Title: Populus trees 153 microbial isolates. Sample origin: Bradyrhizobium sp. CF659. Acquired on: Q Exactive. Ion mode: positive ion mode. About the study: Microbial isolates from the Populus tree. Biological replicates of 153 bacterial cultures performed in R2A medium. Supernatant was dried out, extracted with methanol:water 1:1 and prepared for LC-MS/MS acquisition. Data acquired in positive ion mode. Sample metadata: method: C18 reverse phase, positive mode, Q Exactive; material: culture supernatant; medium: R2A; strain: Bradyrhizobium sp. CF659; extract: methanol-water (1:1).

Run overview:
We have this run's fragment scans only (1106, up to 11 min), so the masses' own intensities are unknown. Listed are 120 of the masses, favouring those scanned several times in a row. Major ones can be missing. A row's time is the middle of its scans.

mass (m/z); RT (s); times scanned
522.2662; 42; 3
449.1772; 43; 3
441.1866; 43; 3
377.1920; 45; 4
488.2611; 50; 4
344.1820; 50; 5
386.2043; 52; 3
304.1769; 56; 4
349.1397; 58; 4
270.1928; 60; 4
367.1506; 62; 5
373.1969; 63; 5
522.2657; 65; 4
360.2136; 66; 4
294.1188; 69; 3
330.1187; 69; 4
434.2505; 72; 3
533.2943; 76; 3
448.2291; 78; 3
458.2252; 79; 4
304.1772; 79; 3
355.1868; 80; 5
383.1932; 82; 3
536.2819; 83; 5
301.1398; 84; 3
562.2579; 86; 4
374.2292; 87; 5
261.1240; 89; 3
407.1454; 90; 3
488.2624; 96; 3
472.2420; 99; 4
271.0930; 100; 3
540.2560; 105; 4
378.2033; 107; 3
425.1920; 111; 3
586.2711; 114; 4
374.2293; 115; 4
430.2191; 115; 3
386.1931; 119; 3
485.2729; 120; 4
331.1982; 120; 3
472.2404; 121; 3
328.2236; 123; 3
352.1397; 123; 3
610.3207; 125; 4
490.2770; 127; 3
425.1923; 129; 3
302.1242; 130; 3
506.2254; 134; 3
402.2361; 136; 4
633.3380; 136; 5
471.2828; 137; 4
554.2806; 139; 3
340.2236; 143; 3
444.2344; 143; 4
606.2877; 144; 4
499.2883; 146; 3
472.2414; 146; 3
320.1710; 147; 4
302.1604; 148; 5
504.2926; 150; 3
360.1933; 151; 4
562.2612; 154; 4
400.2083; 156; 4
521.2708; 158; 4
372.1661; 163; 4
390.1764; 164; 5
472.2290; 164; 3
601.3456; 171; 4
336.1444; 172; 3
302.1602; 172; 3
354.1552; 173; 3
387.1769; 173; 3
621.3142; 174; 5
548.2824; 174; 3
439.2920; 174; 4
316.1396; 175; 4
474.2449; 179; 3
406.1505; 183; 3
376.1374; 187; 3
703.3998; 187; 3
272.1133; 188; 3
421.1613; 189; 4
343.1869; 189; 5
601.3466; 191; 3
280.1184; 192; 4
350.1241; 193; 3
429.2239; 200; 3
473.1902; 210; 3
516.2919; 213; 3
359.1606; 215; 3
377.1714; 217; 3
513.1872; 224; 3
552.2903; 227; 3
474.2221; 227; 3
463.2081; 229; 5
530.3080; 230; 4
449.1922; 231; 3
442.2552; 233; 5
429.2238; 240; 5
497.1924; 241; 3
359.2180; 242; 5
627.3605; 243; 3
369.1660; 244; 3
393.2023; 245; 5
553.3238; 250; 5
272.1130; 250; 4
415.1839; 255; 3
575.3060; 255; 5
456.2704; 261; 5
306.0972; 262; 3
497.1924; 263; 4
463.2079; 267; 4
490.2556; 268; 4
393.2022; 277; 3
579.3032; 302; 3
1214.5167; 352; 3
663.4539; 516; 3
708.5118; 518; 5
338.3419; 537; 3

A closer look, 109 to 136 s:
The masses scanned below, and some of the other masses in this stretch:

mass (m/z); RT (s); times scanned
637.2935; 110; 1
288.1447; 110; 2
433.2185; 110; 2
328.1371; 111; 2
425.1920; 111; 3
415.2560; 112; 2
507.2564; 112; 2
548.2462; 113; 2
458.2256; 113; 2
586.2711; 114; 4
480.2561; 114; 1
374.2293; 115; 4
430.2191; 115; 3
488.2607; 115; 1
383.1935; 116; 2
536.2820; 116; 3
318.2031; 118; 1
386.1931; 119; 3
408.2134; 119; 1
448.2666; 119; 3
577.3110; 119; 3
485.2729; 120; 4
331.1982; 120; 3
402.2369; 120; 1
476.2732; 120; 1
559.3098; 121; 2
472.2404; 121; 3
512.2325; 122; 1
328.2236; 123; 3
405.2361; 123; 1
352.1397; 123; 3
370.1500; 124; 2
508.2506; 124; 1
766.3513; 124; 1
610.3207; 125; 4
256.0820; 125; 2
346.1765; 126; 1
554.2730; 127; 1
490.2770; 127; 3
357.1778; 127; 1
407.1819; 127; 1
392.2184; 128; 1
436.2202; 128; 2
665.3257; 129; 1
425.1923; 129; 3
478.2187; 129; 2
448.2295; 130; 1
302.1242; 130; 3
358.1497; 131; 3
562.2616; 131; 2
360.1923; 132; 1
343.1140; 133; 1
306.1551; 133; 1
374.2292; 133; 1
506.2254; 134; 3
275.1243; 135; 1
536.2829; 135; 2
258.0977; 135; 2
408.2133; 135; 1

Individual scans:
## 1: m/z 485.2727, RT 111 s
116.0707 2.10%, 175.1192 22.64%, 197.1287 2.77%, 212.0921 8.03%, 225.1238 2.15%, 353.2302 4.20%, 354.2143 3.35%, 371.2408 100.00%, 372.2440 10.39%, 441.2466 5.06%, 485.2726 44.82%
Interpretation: Best ion formula, uncertain: C21H37N6O7+.
Peak assignments:
- 175.1192: C6H15N4O2+
- 212.0921: C10H14NO4+
- 353.2302: C16H29N6O3+
- 371.2408: C16H31N6O4+
- 441.2466: C19H33N6O6+ loss of C2H4O
- 485.2726: C21H37N6O7+ precursor

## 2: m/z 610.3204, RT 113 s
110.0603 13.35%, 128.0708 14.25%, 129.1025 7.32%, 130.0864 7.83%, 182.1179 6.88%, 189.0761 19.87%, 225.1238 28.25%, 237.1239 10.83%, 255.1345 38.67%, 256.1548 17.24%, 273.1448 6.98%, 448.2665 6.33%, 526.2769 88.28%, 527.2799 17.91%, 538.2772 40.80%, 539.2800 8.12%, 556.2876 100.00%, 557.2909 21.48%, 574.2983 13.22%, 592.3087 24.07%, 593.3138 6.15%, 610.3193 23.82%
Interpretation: Best ion formula, uncertain: C27H44N7O9+. A better scan would help confirm this.
Peak assignments:
- 110.0603: C6H8NO+
- 128.0708: C6H10NO2+
- 130.0864: C6H12NO2+
- 182.1179: C10H16NO2+
- 189.0761: C8H13O5+
- 225.1238: C11H17N2O3+
- 237.1239: C12H17N2O3+
- 255.1345: C12H19N2O4+
- 256.1548: C13H22NO4+
- 273.1448: C12H21N2O5+
- 448.2665: C21H34N7O4+
- 556.2876: C27H38N7O6+ loss of 3 H2O
- 574.2983: C27H40N7O7+ loss of 2 H2O
- 592.3087: C27H42N7O8+ loss of H2O
- 610.3193: C27H44N7O9+ precursor

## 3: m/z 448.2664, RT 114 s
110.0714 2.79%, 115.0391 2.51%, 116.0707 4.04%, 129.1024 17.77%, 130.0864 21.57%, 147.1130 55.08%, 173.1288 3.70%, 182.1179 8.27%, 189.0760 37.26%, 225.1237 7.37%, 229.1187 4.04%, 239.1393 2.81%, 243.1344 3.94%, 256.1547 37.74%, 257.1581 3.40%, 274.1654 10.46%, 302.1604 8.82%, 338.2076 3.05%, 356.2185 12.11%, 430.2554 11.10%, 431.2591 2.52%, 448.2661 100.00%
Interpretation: Best ion formula, uncertain: C20H38N3O8+.
Peak assignments:
- 110.0714: C5H8N3+
- 115.0391: C5H7O3+
- 116.0707: C5H10NO2+
- 130.0864: C6H12NO2+
- 147.1130: C6H15N2O2+
- 173.1288: C8H17N2O2+
- 182.1179: C10H16NO2+
- 189.0760: C8H13O5+
- 225.1237: C11H17N2O3+
- 229.1187: C10H17N2O4+
- 239.1393: C12H19N2O3+
- 243.1344: C11H19N2O4+
- 256.1547: C13H22NO4+
- 274.1654: C13H24NO5+
- 302.1604: C14H24NO6+
- 338.2076: C17H28N3O4+
- 356.2185: C17H30N3O5+ loss of C3H8O3
- 430.2554: C20H36N3O7+ loss of H2O
- 448.2661: C20H38N3O8+ precursor

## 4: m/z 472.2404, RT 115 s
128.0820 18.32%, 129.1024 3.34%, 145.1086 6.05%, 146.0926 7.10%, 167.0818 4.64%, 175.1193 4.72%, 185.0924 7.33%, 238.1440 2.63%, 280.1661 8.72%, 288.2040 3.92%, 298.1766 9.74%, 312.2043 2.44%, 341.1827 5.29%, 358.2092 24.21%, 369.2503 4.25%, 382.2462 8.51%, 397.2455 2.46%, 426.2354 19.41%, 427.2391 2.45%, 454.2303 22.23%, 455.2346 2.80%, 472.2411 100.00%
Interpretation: C20H34N5O8+; most likely C20H33N5O8 as [M+H]+. No structure assigned.
Peak assignments:
- 128.0820: C5H10N3O+
- 145.1086: C5H13N4O+
- 146.0926: C5H12N3O2+
- 167.0818: C8H11N2O2+
- 175.1193: C6H15N4O2+
- 185.0924: C8H13N2O3+
- 238.1440: C13H20NO3+
- 280.1661: C14H22N3O3+
- 288.2040: C12H26N5O3+
- 298.1766: C14H24N3O4+
- 312.2043: C14H26N5O3+
- 341.1827: C15H25N4O5+
- 358.2092: C15H28N5O5+
- 369.2503: C18H33N4O4+
- 382.2462: C18H32N5O4+ loss of C2H2O4
- 397.2455: C19H33N4O5+ loss of CHNO3
- 426.2354: C19H32N5O6+ loss of CH2O2
- 454.2303: C20H32N5O7+ loss of H2O
- 472.2411: C20H34N5O8+ precursor

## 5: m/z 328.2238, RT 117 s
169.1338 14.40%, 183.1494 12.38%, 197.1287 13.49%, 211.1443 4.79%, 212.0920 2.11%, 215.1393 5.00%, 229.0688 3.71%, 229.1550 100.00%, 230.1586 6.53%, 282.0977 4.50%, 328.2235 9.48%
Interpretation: [M+H]+ of C16H29N3O4; a weak lead is Diprotin B, CC(C)CC(NC(=O)C1CCCN1C(=O)C(N)C(C)C)C(=O)O or something close to it. Likely class: Carboxylic acids and derivatives.
Structure candidates for C16H29N3O4 [M+H]+, most likely first:
- 40% Diprotin B, CC(C)CC(NC(=O)C1CCCN1C(=O)C(N)C(C)C)C(=O)O
- 31% CCC(C)C(NC(=O)C1CCCN1C(=O)C(N)C(C)C)C(=O)O
- 29% not listed
Peak assignments:
- 169.1338: C9H17N2O+
- 183.1494: C10H19N2O+
- 197.1287: C10H17N2O2+
- 211.1443: C11H19N2O2+
- 215.1393: C10H19N2O3+
- 229.1550: C11H21N2O3+ loss of C5H9NO
- 328.2235: C16H30N3O4+ precursor

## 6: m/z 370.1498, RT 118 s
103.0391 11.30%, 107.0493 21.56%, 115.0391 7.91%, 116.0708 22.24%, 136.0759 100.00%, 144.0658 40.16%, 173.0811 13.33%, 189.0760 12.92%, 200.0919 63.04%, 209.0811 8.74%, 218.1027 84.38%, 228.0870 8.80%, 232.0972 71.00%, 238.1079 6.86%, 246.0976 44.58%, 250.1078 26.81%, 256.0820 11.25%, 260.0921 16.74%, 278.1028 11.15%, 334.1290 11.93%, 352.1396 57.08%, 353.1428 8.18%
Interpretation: The ion is C17H24NO8+.
Peak assignments:
- 103.0391: C4H7O3+
- 107.0493: C7H7O+
- 115.0391: C5H7O3+
- 116.0708: C5H10NO2+
- 136.0759: C8H10NO+
- 144.0658: C6H10NO3+
- 173.0811: C8H13O4+
- 189.0760: C8H13O5+
- 200.0919: C9H14NO4+
- 209.0811: C11H13O4+
- 218.1027: C9H16NO5+
- 228.0870: C10H14NO5+
- 232.0972: C13H14NO3+
- 238.1079: C12H16NO4+
- 246.0976: C10H16NO6+
- 250.1078: C13H16NO4+
- 256.0820: C11H14NO6+
- 260.0921: C14H14NO4+
- 278.1028: C14H16NO5+ loss of C3H8O3
- 334.1290: C17H20NO6+ loss of 2 H2O
- 352.1396: C17H22NO7+ loss of H2O

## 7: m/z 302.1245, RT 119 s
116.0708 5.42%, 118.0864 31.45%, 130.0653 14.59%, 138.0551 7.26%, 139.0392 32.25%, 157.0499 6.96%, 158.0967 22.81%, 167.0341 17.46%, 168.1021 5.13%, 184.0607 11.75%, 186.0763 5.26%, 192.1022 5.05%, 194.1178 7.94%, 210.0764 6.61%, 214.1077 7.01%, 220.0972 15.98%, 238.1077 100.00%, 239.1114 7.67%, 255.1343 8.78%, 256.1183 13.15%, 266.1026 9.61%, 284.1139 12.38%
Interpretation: C13H20NO7+; most likely C13H19NO7 as [M+H]+. No structure assigned.
Peak assignments:
- 116.0708: C5H10NO2+
- 118.0864: C5H12NO2+
- 130.0653: C9H8N+
- 138.0551: C7H8NO2+
- 139.0392: C7H7O3+
- 157.0499: C7H9O4+
- 158.0967: C11H12N+
- 167.0341: C8H7O4+
- 168.1021: C9H14NO2+
- 184.0607: C8H10NO4+
- 186.0763: C8H12NO4+
- 192.1022: C11H14NO2+
- 194.1178: C11H16NO2+
- 210.0764: C10H12NO4+ loss of C3H8O3
- 214.1077: C10H16NO4+ loss of C3H4O3
- 220.0972: C12H14NO3+
- 238.1077: C12H16NO4+ loss of CH2O2 + H2O
- 256.1183: C12H18NO5+ loss of CH2O2
- 266.1026: C13H16NO5+ loss of 2 H2O
- 284.1139: C13H18NO6+ loss of H2O

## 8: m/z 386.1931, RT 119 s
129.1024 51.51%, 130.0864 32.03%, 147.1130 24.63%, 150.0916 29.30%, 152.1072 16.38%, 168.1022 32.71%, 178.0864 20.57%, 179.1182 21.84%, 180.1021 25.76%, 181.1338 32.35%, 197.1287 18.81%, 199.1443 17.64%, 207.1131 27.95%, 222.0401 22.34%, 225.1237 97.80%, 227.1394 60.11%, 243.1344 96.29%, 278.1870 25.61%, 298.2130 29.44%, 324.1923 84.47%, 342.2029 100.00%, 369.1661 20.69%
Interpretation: C17H28N3O7+; most likely C17H27N3O7 as [M+H]+. No structure assigned.
Peak assignments:
- 130.0864: C6H12NO2+
- 147.1130: C6H15N2O2+
- 150.0916: C9H12NO+
- 152.1072: C9H14NO+
- 168.1022: C9H14NO2+
- 178.0864: C10H12NO2+
- 179.1182: C10H15N2O+
- 180.1021: C10H14NO2+
- 181.1338: C10H17N2O+
- 197.1287: C10H17N2O2+
- 199.1443: C10H19N2O2+
- 207.1131: C11H15N2O2+
- 225.1237: C11H17N2O3+
- 227.1394: C11H19N2O3+
- 243.1344: C11H19N2O4+
- 278.1870: C15H24N3O2+
- 298.2130: C15H28N3O3+ loss of C2O4
- 324.1923: C16H26N3O4+ loss of CH2O3
- 342.2029: C16H28N3O5+ loss of CO2
- 369.1661: C17H25N2O7+ loss of NH3

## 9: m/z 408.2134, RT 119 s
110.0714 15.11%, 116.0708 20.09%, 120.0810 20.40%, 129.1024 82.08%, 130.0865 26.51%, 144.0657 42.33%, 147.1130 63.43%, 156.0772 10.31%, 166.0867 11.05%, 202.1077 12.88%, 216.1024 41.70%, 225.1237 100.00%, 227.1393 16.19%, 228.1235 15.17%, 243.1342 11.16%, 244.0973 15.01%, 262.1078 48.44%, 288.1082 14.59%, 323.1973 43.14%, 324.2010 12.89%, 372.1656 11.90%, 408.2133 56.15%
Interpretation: C20H30N3O6+; most likely C20H29N3O6 as [M+H]+. No structure assigned. Likely class: Carboxylic acids and derivatives.
Peak assignments:
- 110.0714: C5H8N3+
- 116.0708: C5H10NO2+
- 120.0810: C8H10N+
- 130.0865: C6H12NO2+
- 144.0657: C6H10NO3+
- 147.1130: C6H15N2O2+
- 156.0772: C6H10N3O2+
- 166.0867: C9H12NO2+
- 202.1077: C9H16NO4+
- 216.1024: C13H14NO2+
- 225.1237: C11H17N2O3+
- 227.1393: C11H19N2O3+
- 228.1235: C11H18NO4+
- 243.1342: C11H19N2O4+
- 244.0973: C14H14NO3+
- 262.1078: C14H16NO4+
- 323.1973: C17H27N2O4+ loss of C3H3NO2
- 408.2133: C20H30N3O6+ precursor

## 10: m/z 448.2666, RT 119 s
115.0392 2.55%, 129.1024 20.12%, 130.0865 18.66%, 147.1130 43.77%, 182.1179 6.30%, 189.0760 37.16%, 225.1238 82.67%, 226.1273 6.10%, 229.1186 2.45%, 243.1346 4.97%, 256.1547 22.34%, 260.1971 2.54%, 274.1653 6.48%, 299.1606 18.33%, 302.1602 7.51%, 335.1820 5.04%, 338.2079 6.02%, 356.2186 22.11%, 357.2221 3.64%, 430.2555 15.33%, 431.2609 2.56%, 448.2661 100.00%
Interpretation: Best ion formula, uncertain: C20H38N3O8+.
Peak assignments:
- 130.0865: C6H12NO2+
- 147.1130: C6H15N2O2+
- 182.1179: C10H16NO2+
- 189.0760: C8H13O5+
- 225.1238: C11H17N2O3+
- 243.1346: C11H19N2O4+
- 256.1547: C13H22NO4+
- 274.1653: C13H24NO5+
- 299.1606: C14H23N2O5+
- 302.1602: C14H24NO6+
- 335.1820: C14H27N2O7+
- 338.2079: C17H28N3O4+
- 356.2186: C17H30N3O5+ loss of C3H8O3
- 430.2555: C20H36N3O7+ loss of H2O
- 448.2661: C20H38N3O8+ precursor

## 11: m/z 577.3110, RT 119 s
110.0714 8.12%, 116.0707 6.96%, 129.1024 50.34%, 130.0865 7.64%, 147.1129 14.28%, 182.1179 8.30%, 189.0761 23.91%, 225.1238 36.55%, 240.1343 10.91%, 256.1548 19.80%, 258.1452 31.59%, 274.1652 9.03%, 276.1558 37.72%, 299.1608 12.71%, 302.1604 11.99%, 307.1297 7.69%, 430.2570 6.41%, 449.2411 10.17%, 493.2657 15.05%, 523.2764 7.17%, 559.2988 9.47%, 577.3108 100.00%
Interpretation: Low-mass fragments fit 147.1129 C6H15N2O2+, 130.0865 C6H12NO2+, 116.0707 C5H10NO2+, 110.0714 C5H8N3+. Formula candidates: C29H42N6NaO5+ 0.10.

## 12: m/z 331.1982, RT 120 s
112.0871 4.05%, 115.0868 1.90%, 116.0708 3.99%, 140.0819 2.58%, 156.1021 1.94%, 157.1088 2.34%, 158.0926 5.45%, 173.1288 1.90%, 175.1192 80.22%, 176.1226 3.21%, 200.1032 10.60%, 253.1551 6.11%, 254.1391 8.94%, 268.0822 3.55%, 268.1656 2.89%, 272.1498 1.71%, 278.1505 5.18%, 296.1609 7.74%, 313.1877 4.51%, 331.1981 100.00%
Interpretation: C14H27N4O5+; most likely C14H26N4O5 as [M+H]+. No structure assigned. Likely class: Carboxylic acids and derivatives.
Peak assignments:
- 112.0871: C5H10N3+
- 116.0708: C5H10NO2+
- 158.0926: C6H12N3O2+
- 175.1192: C6H15N4O2+
- 200.1032: C8H14N3O3+
- 253.1551: C13H21N2O3+ loss of CH6N2O2
- 254.1391: C13H20NO4+ loss of CH7N3O
- 278.1505: C14H20N3O3+ loss of 2 H2O + NH3
- 296.1609: C14H22N3O4+ loss of H2O + NH3
- 313.1877: C14H25N4O4+ loss of H2O
- 331.1981: C14H27N4O5+ precursor

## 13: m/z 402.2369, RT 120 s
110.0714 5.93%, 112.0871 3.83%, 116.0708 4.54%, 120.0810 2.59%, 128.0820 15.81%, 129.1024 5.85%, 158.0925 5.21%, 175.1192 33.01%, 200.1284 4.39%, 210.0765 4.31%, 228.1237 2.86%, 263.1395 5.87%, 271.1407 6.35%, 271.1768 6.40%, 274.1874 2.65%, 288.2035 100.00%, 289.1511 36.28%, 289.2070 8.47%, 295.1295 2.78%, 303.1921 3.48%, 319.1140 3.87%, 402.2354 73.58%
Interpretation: Best ion formula, uncertain: C17H32N5O6+.
Peak assignments:
- 110.0714: C5H8N3+
- 116.0708: C5H10NO2+
- 128.0820: C5H10N3O+
- 158.0925: C6H12N3O2+
- 175.1192: C6H15N4O2+
- 200.1284: C10H18NO3+
- 210.0765: C10H12NO4+
- 263.1395: C14H19N2O3+
- 271.1407: C11H19N4O4+
- 271.1768: C12H23N4O3+
- 288.2035: C12H26N5O3+
- 289.1511: C11H21N4O5+
- 402.2354: C17H32N5O6+ precursor

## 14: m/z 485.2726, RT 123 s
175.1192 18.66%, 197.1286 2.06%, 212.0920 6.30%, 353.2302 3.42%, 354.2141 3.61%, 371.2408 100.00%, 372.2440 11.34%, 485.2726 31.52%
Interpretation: Best ion formula, uncertain: C21H37N6O7+.
Peak assignments:
- 175.1192: C6H15N4O2+
- 212.0920: C10H14NO4+
- 371.2408: C16H31N6O4+
- 485.2726: C21H37N6O7+ precursor

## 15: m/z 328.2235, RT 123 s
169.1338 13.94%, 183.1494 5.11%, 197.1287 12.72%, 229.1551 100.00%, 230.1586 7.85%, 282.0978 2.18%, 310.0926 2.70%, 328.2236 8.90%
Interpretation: [M+H]+ of C16H29N3O4; a weak lead is Diprotin B, CC(C)CC(NC(=O)C1CCCN1C(=O)C(N)C(C)C)C(=O)O or something close to it. Likely class: Carboxylic acids and derivatives.
Structure candidates for C16H29N3O4 [M+H]+, most likely first:
- 40% Diprotin B, CC(C)CC(NC(=O)C1CCCN1C(=O)C(N)C(C)C)C(=O)O
- 31% CCC(C)C(NC(=O)C1CCCN1C(=O)C(N)C(C)C)C(=O)O
- 29% not listed
Peak assignments:
- 169.1338: C9H17N2O+
- 183.1494: C10H19N2O+
- 197.1287: C10H17N2O2+
- 229.1551: C11H21N2O3+ loss of C5H9NO
- 328.2236: C16H30N3O4+ precursor

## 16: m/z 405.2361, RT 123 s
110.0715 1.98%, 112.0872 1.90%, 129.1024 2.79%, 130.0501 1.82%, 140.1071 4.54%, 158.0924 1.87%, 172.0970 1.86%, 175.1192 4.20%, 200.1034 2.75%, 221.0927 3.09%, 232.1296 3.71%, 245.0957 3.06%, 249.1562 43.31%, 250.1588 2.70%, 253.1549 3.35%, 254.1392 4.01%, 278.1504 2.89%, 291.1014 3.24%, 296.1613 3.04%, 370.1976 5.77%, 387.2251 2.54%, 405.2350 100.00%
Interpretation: C17H33N4O7+; most likely C17H32N4O7 as [M+H]+. No structure assigned.
Peak assignments:
- 110.0715: C5H8N3+
- 112.0872: C5H10N3+
- 130.0501: C5H8NO3+
- 140.1071: C8H14NO+
- 158.0924: C6H12N3O2+
- 172.0970: C8H14NO3+
- 175.1192: C6H15N4O2+
- 200.1034: C8H14N3O3+
- 221.0927: C11H13N2O3+
- 232.1296: C9H18N3O4+
- 249.1562: C9H21N4O4+
- 253.1549: C13H21N2O3+
- 254.1392: C13H20NO4+
- 278.1504: C14H20N3O3+
- 296.1613: C14H22N3O4+
- 370.1976: C17H28N3O6+ loss of H2O + NH3
- 387.2251: C17H31N4O6+ loss of H2O
- 405.2350: C17H33N4O7+ precursor

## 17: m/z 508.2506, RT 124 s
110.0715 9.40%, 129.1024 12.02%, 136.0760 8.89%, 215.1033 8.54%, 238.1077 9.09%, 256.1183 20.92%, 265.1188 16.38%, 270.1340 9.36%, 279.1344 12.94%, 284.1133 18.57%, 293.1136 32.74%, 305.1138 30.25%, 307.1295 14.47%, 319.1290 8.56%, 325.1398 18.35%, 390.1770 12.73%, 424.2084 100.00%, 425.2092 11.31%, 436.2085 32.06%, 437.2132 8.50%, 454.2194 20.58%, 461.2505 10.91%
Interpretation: Losses from the precursor: 3 H2O to 454.2194. Low-mass fragments fit 136.0760 C8H10NO+, 110.0715 C5H8N3+.

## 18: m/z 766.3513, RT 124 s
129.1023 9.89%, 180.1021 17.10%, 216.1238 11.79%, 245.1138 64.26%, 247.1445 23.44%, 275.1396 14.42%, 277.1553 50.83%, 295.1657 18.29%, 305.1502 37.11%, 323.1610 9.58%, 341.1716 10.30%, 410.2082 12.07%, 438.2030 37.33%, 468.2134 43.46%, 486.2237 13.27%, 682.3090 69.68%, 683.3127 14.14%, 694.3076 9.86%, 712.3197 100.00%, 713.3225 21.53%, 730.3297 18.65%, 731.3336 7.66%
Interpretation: Losses from the precursor: 2 H2O to 730.3297, 3 H2O to 712.3197.

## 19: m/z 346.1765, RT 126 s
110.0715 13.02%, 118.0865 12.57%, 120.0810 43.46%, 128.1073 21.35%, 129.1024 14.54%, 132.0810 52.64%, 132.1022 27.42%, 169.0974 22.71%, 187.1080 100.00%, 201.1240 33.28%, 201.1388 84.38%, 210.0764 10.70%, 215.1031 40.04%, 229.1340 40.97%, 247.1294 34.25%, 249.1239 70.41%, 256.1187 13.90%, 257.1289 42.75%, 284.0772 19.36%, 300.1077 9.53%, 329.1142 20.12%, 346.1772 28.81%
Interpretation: Best ion formula, uncertain: C18H24N3O4+. This ion alone may not settle the call.
Peak assignments:
- 110.0715: C5H8N3+
- 118.0865: C5H12NO2+
- 120.0810: C8H10N+
- 128.1073: C7H14NO+
- 132.0810: C9H10N+
- 132.1022: C6H14NO2+
- 169.0974: C8H13N2O2+
- 187.1080: C8H15N2O3+
- 201.1240: C9H17N2O3+
- 201.1388: C13H17N2+
- 210.0764: C10H12NO4+
- 215.1031: C9H15N2O4+
- 229.1340: C14H17N2O+
- 249.1239: C13H17N2O3+ loss of C5H7NO
- 257.1289: C15H17N2O2+ loss of C3H7NO2
- 346.1772: C18H24N3O4+ precursor

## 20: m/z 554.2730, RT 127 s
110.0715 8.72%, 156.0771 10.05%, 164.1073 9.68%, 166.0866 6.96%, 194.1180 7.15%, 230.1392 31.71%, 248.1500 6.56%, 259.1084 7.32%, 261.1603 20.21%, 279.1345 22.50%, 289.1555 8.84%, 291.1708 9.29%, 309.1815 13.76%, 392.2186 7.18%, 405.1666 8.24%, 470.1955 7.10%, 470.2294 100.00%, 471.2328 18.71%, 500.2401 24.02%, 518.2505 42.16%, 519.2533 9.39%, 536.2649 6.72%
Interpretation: Losses from the precursor: 3 H2O to 500.2401. Low-mass fragments fit 166.0866 C9H12NO2+, 164.1073 C10H14NO+, 156.0771 C6H10N3O2+, 110.0715 C5H8N3+. Formula candidates: C26H40N3O10+ 0.10.

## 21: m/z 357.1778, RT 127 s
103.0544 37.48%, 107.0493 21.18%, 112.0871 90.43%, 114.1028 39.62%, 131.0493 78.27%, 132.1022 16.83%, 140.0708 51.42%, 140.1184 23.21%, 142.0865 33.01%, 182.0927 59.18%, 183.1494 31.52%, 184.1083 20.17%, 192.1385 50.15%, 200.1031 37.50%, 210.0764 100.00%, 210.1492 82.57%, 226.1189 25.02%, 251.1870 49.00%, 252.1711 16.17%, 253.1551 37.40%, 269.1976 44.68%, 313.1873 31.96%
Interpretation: C15H25N4O6+; most likely C15H24N4O6 as [M+H]+. No structure assigned. A better scan would help confirm this.
Peak assignments:
- 103.0544: C8H7+
- 107.0493: C7H7O+
- 112.0871: C5H10N3+
- 114.1028: C5H12N3+
- 131.0493: C9H7O+
- 132.1022: C6H14NO2+
- 140.0708: C7H10NO2+
- 140.1184: C7H14N3+
- 142.0865: C7H12NO2+
- 182.0927: C8H12N3O2+
- 183.1494: C10H19N2O+
- 184.1083: C8H14N3O2+
- 192.1385: C12H18NO+
- 200.1031: C8H14N3O3+
- 210.0764: C10H12NO4+
- 210.1492: C12H20NO2+
- 226.1189: C10H16N3O3+
- 251.1870: C13H23N4O+
- 252.1711: C13H22N3O2+
- 253.1551: C13H21N2O3+
- 269.1976: C13H25N4O2+ loss of C2O4
- 313.1873: C14H25N4O4+ loss of CO2

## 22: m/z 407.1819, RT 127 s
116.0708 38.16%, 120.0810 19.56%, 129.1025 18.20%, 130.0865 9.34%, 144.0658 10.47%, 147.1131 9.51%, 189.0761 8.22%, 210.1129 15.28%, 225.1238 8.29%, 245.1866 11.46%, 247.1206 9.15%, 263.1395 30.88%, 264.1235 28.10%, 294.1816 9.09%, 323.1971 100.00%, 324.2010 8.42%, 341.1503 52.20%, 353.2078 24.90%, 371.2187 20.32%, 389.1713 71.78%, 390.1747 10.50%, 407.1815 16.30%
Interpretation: Best ion formula, uncertain: C20H27N2O7+.
Peak assignments:
- 116.0708: C5H10NO2+
- 120.0810: C8H10N+
- 130.0865: C6H12NO2+
- 144.0658: C6H10NO3+
- 147.1131: C6H15N2O2+
- 189.0761: C8H13O5+
- 210.1129: C11H16NO3+
- 225.1238: C11H17N2O3+
- 263.1395: C14H19N2O3+
- 264.1235: C14H18NO4+
- 323.1971: C17H27N2O4+ loss of C3O3
- 341.1503: C19H21N2O4+
- 389.1713: C20H25N2O6+ loss of H2O
- 407.1815: C20H27N2O7+ precursor

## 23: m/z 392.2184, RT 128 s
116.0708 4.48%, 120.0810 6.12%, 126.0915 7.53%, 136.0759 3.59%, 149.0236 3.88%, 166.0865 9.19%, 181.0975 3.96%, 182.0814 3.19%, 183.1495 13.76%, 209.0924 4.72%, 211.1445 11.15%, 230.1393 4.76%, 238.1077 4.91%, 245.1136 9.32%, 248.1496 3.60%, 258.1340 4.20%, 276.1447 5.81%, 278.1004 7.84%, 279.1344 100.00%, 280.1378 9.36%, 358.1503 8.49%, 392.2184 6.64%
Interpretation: [M+H]+ of C20H29N3O5; a weak lead is Ile-Pro-Tyr, CCC(C)C(N)C(=O)N1CCCC1C(=O)NC(Cc1ccc(O)cc1)C(=O)O or something close to it.
Structure candidates for C20H29N3O5 [M+H]+, most likely first:
- 15% Ile-Pro-Tyr, CCC(C)C(N)C(=O)N1CCCC1C(=O)NC(Cc1ccc(O)cc1)C(=O)O
- 11% Leu-Pro-Tyr, CC(C)CC(N)C(=O)N1CCCC1C(=O)NC(Cc1ccc(O)cc1)C(=O)O
- 74% not listed
Peak assignments:
- 116.0708: C5H10NO2+
- 120.0810: C8H10N+
- 126.0915: C7H12NO+
- 166.0865: C9H12NO2+
- 183.1495: C10H19N2O+
- 209.0924: C10H13N2O3+
- 211.1445: C11H19N2O2+
- 230.1393: C11H20NO4+
- 238.1077: C12H16NO4+
- 245.1136: C10H17N2O5+
- 258.1340: C12H20NO5+
- 279.1344: C14H19N2O4+
- 392.2184: C20H30N3O5+ precursor

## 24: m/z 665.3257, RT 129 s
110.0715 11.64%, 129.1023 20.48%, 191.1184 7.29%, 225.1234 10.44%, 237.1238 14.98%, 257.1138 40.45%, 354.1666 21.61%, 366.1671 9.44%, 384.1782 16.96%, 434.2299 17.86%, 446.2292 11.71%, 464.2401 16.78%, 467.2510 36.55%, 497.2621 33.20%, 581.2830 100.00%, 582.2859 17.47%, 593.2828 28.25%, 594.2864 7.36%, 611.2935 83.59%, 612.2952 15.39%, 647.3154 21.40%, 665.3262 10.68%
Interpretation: Best ion formula, uncertain: C29H45N8O10+. A better scan would help confirm this.
Peak assignments:
- 110.0715: C5H8N3+
- 191.1184: C11H15N2O+
- 225.1234: C11H17N2O3+
- 237.1238: C12H17N2O3+
- 434.2299: C22H32N3O6+
- 446.2292: C23H32N3O6+
- 464.2401: C23H34N3O7+
- 611.2935: C29H39N8O7+ loss of 3 H2O
- 647.3154: C29H43N8O9+ loss of H2O
- 665.3262: C29H45N8O10+ precursor

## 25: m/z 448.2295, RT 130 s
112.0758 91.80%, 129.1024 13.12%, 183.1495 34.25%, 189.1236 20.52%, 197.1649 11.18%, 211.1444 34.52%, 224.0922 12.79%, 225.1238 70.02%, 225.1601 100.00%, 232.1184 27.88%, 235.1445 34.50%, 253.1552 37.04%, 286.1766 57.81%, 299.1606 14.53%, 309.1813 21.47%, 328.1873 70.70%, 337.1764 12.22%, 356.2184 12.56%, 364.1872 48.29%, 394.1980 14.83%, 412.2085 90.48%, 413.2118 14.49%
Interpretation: C19H34N3O9+; most likely C19H33N3O9 as [M+H]+. No structure assigned.
Peak assignments:
- 112.0758: C6H10NO+
- 183.1495: C10H19N2O+
- 189.1236: C8H17N2O3+
- 197.1649: C11H21N2O+
- 211.1444: C11H19N2O2+
- 224.0922: C11H14NO4+
- 225.1238: C11H17N2O3+
- 225.1601: C12H21N2O2+
- 232.1184: C10H18NO5+
- 235.1445: C13H19N2O2+
- 253.1552: C13H21N2O3+
- 286.1766: C13H24N3O4+
- 299.1606: C14H23N2O5+
- 309.1813: C16H25N2O4+
- 328.1873: C15H26N3O5+
- 337.1764: C17H25N2O5+
- 356.2184: C17H30N3O5+ loss of C2H4O4
- 364.1872: C18H26N3O5+
- 394.1980: C19H28N3O6+ loss of 3 H2O
- 412.2085: C19H30N3O7+ loss of 2 H2O

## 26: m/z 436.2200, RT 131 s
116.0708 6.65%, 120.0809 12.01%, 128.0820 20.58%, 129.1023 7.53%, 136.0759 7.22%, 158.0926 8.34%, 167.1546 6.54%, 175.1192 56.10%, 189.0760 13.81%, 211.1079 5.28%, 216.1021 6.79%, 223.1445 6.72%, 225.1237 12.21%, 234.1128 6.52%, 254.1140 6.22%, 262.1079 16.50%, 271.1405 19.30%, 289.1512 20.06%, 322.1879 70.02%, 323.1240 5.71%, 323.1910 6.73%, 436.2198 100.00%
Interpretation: C20H30N5O6+; most likely C20H29N5O6 as [M+H]+. No structure assigned.
Peak assignments:
- 116.0708: C5H10NO2+
- 120.0809: C8H10N+
- 128.0820: C5H10N3O+
- 136.0759: C8H10NO+
- 158.0926: C6H12N3O2+
- 167.1546: C10H19N2+
- 175.1192: C6H15N4O2+
- 189.0760: C8H13O5+
- 211.1079: C10H15N2O3+
- 216.1021: C13H14NO2+
- 223.1445: C12H19N2O2+
- 225.1237: C11H17N2O3+
- 234.1128: C13H16NO3+
- 254.1140: C11H16N3O4+
- 262.1079: C14H16NO4+
- 271.1405: C11H19N4O4+
- 289.1512: C11H21N4O5+
- 322.1879: C15H24N5O3+
- 323.1240: C15H19N2O6+
- 436.2198: C20H30N5O6+ precursor

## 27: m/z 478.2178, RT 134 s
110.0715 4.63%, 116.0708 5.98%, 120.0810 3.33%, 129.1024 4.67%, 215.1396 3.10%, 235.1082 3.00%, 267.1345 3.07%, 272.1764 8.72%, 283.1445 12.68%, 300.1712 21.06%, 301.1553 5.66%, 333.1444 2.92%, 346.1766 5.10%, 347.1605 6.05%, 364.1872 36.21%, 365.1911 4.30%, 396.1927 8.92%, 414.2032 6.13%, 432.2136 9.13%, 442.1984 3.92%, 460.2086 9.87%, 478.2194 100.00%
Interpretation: C23H32N3O8+; most likely C23H31N3O8 as [M+H]+. No structure assigned.
Peak assignments:
- 110.0715: C5H8N3+
- 116.0708: C5H10NO2+
- 120.0810: C8H10N+
- 215.1396: C10H19N2O3+
- 235.1082: C12H15N2O3+
- 267.1345: C13H19N2O4+
- 272.1764: C16H22N3O+
- 283.1445: C17H19N2O2+
- 300.1712: C17H22N3O2+
- 301.1553: C17H21N2O3+
- 333.1444: C17H21N2O5+
- 346.1766: C18H24N3O4+
- 347.1605: C18H23N2O5+
- 364.1872: C18H26N3O5+
- 396.1927: C22H26N3O4+
- 414.2032: C22H28N3O5+ loss of CH2O2 + H2O
- 432.2136: C22H30N3O6+ loss of CH2O2
- 442.1984: C23H28N3O6+ loss of 2 H2O
- 460.2086: C23H30N3O7+ loss of H2O
- 478.2194: C23H32N3O8+ precursor

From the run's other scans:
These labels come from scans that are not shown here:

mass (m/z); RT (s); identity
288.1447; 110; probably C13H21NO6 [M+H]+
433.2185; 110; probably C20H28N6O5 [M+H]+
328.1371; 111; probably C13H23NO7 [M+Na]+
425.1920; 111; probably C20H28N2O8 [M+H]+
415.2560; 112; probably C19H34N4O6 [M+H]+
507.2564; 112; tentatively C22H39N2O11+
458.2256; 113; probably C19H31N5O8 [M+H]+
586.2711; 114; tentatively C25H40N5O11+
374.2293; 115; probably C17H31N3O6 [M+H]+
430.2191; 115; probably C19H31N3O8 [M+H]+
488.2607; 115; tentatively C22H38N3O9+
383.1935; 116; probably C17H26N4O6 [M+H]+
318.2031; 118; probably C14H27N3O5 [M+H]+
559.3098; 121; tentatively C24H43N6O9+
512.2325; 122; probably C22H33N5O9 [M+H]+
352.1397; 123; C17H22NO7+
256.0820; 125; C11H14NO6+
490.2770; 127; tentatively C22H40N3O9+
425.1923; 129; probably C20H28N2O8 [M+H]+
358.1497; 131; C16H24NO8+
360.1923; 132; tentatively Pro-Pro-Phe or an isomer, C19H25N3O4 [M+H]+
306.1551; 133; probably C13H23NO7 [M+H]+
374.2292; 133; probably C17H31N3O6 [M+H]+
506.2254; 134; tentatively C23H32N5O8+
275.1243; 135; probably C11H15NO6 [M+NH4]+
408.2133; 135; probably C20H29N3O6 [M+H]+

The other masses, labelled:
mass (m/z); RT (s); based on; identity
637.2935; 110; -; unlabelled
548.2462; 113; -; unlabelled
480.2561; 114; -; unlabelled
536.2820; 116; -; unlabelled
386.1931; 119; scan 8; probably C17H27N3O7 [M+H]+
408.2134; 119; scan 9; probably C20H29N3O6 [M+H]+
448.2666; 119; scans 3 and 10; tentatively C20H38N3O8+
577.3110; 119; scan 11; unlabelled
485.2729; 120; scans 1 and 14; tentatively C21H37N6O7+
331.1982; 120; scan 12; probably C14H26N4O5 [M+H]+
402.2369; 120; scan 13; tentatively C17H32N5O6+
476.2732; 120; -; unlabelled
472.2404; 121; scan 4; probably C20H33N5O8 [M+H]+
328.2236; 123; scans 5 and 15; tentatively Diprotin B or an isomer, C16H29N3O4 [M+H]+
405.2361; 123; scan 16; probably C17H32N4O7 [M+H]+
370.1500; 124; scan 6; C17H24NO8+
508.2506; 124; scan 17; unlabelled
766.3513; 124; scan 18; unlabelled
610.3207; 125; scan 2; tentatively C27H44N7O9+
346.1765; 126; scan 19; tentatively C18H24N3O4+
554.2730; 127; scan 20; unlabelled
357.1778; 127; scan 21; probably C15H24N4O6 [M+H]+
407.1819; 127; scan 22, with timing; probably [M+H-H2O]+ of the molecule that gives 425.1923 (C20H28N2O8)
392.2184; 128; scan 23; tentatively Ile-Pro-Tyr or an isomer, C20H29N3O5 [M+H]+
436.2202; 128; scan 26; probably C20H29N5O6 [M+H]+
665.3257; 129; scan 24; tentatively C29H45N8O10+
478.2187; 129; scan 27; probably C23H31N3O8 [M+H]+
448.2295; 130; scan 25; probably C19H33N3O9 [M+H]+
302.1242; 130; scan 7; probably C13H19NO7 [M+H]+
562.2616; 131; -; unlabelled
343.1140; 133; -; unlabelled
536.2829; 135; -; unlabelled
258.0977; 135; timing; probably [M+H]+ of the molecule that gives 275.1243 (C11H15NO6)

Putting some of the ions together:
- At 129 s, 2 masses probably come from one molecule, C20H28N2O8: 425.1923 [M+H]+ and 407.1819 [M+H-H2O]+.
- At 135 s, 2 masses probably come from one molecule, C11H15NO6: 275.1243 [M+NH4]+ and 258.0977 [M+H]+.